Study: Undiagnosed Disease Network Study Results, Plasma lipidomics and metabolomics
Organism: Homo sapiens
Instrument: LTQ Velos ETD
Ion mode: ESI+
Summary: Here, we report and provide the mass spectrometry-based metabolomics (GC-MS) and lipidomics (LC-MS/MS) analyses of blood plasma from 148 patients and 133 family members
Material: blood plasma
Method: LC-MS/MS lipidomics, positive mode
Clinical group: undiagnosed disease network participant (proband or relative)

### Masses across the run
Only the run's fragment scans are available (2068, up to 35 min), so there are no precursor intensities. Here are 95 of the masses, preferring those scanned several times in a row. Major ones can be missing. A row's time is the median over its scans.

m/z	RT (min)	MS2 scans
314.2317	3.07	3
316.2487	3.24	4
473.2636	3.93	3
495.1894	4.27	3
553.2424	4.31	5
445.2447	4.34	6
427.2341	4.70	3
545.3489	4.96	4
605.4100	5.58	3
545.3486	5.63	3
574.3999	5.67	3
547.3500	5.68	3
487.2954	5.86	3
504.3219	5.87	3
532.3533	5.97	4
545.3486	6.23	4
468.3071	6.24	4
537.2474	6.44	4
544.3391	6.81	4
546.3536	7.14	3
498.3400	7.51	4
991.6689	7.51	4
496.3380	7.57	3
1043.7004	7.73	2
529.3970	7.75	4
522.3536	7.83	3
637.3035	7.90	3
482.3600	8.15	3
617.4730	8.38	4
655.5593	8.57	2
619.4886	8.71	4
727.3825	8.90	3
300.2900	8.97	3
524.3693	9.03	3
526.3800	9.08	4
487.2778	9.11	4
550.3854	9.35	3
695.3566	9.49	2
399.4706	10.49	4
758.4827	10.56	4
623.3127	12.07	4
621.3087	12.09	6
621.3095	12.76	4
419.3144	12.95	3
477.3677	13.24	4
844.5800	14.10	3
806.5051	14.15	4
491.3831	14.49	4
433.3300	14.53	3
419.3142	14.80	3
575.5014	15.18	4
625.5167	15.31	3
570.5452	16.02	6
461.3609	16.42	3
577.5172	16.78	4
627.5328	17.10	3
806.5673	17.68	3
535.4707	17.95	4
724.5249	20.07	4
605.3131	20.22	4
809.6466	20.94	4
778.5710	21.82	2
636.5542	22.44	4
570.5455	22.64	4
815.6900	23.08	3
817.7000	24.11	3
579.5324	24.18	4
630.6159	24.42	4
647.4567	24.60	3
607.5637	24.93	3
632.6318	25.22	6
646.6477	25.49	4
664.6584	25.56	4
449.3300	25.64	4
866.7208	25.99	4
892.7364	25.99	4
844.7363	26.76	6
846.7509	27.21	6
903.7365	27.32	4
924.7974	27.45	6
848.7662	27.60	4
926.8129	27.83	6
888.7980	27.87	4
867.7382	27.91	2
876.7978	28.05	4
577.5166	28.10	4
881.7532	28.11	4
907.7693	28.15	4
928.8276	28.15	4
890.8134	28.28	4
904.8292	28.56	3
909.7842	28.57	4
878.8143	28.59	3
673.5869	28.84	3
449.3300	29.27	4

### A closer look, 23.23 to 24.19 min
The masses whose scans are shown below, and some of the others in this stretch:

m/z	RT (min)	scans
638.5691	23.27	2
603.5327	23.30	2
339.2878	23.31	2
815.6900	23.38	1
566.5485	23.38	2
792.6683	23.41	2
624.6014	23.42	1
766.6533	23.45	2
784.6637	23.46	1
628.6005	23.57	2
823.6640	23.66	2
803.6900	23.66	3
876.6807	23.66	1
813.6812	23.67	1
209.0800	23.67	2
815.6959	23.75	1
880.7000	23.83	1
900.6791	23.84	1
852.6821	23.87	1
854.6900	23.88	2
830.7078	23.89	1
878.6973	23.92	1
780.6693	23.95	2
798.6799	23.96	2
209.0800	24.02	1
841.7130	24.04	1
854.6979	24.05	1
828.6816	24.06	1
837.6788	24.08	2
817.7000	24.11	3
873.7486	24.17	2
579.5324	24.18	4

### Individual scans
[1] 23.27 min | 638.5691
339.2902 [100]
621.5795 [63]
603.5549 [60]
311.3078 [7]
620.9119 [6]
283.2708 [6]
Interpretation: Ion formula probably C39H76NO5+. Estimated probability 0.73.
Assigned peaks:
  339.2902: C24H37N+•
  603.5549: C39H73NO3+•

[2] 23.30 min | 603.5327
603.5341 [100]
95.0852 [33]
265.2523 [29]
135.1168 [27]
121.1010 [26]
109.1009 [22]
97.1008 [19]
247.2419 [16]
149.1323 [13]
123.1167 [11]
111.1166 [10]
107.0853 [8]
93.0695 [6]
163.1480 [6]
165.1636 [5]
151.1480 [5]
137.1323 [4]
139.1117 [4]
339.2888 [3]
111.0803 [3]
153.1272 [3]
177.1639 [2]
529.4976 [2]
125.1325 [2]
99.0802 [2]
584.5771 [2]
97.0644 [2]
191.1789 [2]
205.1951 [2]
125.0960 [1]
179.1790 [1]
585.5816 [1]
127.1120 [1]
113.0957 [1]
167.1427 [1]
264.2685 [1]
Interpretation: Ion C39H71O4+, likely [M+H-H2O]+ of C39H72O5; structure open. Estimated probability 0.96. Class: Glycerolipids.
Assigned peaks:
  93.0695: C7H9+
  95.0852: C7H11+
  97.0644: C6H9O+
  97.1008: C7H13+
  99.0802: C6H11O+
  107.0853: C8H11+
  109.1009: C8H13+
  111.0803: C7H11O+
  111.1166: C8H15+
  121.1010: C9H13+
  123.1167: C9H15+
  125.0960: C8H13O+
  125.1325: C9H17+
  135.1168: C10H15+
  137.1323: C10H17+
  139.1117: C9H15O+
  149.1323: C11H17+
  151.1480: C11H19+
  153.1272: C10H17O+
  163.1480: C12H19+
  165.1636: C12H21+
  177.1639: C13H21+
  179.1790: C13H23+
  191.1789: C14H23+
  205.1951: C15H25+
  247.2419: C18H31+
  265.2523: C18H33O+
  339.2888: C21H39O3+
  529.4976: C36H65O2+ (loss of C3H6O2)
  603.5341: precursor

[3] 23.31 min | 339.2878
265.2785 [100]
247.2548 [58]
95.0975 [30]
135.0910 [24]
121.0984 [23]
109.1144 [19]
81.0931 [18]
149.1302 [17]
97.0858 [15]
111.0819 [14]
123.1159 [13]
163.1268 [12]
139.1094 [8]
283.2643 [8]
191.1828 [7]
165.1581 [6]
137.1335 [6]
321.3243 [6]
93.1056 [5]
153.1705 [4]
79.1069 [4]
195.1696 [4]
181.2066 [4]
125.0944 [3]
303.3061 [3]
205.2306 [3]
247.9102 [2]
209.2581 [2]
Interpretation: The ion is C21H39O3+. A better scan would help confirm this. Much of the strong signal is not assigned to this ion.

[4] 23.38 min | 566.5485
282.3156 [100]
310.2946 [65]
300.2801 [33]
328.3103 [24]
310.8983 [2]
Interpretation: The ion is C36H72NO3+. Estimated probability 0.91.
Assigned peaks:
  282.3156: C19H40N+
  300.2801: C22H36+•

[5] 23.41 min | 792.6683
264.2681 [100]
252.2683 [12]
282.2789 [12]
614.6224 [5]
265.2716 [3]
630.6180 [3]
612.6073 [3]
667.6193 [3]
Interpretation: Likely the lipid HexCer 42:2;O2 (C48H91NO8, [M+H-H2O]+). Estimated probability 0.82.
Assigned peaks:
  252.2683: C17H34N+
  264.2681: C18H34N+
  282.2789: C18H36NO+
  614.6224: C42H80NO+ (loss of C6H10O6)

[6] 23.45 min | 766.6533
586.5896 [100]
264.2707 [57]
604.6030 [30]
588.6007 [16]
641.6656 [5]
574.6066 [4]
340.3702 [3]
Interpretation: Ion C46H88NO7+, likely [M+H-H2O]+ of C46H89NO8; structure open. Estimated probability 0.93.
Assigned peaks:
  586.5896: C40H76NO+ (loss of C6H12O6)
  604.6030: C40H78NO2+ (loss of C6H10O5)

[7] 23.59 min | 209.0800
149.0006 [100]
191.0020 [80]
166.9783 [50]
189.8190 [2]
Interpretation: The ion is C11H13O4+. A better scan would help confirm this. Much of the strong signal is not assigned to this ion.

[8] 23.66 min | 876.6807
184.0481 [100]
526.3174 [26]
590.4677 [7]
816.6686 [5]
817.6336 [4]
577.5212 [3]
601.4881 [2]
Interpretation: Ion formula probably C52H95NO7P+. A better scan would help confirm this. Estimated probability 0.79.
Assigned peaks:
  590.4677: C36H65NO3P+

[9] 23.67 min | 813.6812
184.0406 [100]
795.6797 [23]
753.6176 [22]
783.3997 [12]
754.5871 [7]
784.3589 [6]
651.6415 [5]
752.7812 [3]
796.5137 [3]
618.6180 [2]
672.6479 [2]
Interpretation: Ion formula probably C47H94N2O6P+. A better scan would help confirm this.

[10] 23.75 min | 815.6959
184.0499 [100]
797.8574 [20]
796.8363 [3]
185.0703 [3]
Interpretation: Tentatively the lipid SM 42:1;O2 (C47H95N2O6P, [M+H]+). A better scan would help confirm this. Estimated probability 0.66.

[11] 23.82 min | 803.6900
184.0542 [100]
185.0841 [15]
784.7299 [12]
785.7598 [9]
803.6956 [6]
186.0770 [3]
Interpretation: Ion formula probably C46H94N2O6P+. What was isolated is the M+2 isotope of that ion.

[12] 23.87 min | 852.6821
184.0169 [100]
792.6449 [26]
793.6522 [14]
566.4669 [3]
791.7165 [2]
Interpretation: Ion formula probably C50H95NO7P+. A better scan would help confirm this.

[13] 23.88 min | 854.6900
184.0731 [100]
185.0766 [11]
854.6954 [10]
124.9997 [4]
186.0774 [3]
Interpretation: Likely the lipid PC O-42:4 (C50H94NO7P, [M+H]+). What was isolated is the M+2 isotope of that ion. Estimated probability 0.72.

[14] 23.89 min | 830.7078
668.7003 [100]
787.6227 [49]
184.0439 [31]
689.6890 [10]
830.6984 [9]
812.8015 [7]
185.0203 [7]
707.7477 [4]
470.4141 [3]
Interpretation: Ion formula probably C47H97N3O6P+. Another ion of the same compound would help confirm this. Estimated probability 0.57.
Assigned peaks:
  185.0203: C4H10O6P+
  668.7003: C42H90N3O2+ (loss of C5H7O4P)
  689.6890: C45H89N2O2+ (loss of C2H8NO4P)

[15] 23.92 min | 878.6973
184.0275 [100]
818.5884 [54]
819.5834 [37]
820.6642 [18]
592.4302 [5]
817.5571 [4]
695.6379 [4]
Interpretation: Ion formula probably C52H97NO7P+. A better scan would help confirm this.

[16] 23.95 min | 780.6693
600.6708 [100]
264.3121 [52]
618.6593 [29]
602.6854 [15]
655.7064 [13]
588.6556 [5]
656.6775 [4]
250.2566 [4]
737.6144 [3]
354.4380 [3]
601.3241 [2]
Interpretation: The ion is C47H90NO7+. A better scan would help confirm this.

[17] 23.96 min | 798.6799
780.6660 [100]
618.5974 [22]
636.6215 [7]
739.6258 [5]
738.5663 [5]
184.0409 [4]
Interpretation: Ion formula probably C47H92NO8+.

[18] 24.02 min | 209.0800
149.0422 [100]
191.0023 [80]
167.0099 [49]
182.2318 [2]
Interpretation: Reads as siloxane background ion. Estimated probability 0.95.

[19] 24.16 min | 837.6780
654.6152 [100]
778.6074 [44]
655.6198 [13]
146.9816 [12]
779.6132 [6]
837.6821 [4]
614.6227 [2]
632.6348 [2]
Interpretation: Likely the lipid SM 42:1;O2 (C47H95N2O6P, [M+Na]+). Estimated probability 0.82.
Assigned peaks:
  146.9816: C2H5NaO4P+
  778.6074: C44H86NNaO6P+ (loss of C3H9N)
  837.6821: precursor

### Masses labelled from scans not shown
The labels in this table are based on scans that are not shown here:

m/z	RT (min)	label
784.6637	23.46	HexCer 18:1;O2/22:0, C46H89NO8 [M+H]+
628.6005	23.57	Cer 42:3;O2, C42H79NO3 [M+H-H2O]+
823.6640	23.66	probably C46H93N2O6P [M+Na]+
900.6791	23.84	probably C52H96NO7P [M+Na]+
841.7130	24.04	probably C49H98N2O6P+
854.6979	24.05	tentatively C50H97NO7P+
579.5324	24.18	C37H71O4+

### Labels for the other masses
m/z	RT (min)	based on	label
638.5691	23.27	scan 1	tentatively C39H76NO5+
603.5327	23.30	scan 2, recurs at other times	probably C39H72O5 [M+H-H2O]+ (perhaps background, or a peak's tail)
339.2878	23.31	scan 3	probably C21H39O3+ (the spectrum may be mixed)
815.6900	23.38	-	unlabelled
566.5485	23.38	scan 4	C36H72NO3+
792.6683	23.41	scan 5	likely HexCer 42:2;O2, C48H91NO8 [M+H-H2O]+
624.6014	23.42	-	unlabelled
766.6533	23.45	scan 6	probably C46H89NO8 [M+H-H2O]+
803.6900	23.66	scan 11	perhaps an isotope peak of C46H94N2O6P+
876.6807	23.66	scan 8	tentatively C52H95NO7P+
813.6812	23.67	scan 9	tentatively C47H94N2O6P+
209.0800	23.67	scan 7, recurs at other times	probably C11H13O4+ (the spectrum may be mixed) (perhaps background, or a peak's tail)
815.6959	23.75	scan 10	tentatively SM 42:1;O2, C47H95N2O6P [M+H]+
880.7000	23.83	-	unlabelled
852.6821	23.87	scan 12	tentatively C50H95NO7P+
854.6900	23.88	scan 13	perhaps an isotope peak of C50H95NO7P+
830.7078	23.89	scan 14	tentatively C47H97N3O6P+
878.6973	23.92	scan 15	tentatively C52H97NO7P+
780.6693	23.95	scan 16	probably C47H90NO7+
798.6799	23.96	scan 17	tentatively C47H92NO8+
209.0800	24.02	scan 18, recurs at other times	probably a siloxane background ion (perhaps background, or a peak's tail)
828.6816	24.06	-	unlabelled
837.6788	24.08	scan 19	likely SM 42:1;O2, C47H95N2O6P [M+Na]+
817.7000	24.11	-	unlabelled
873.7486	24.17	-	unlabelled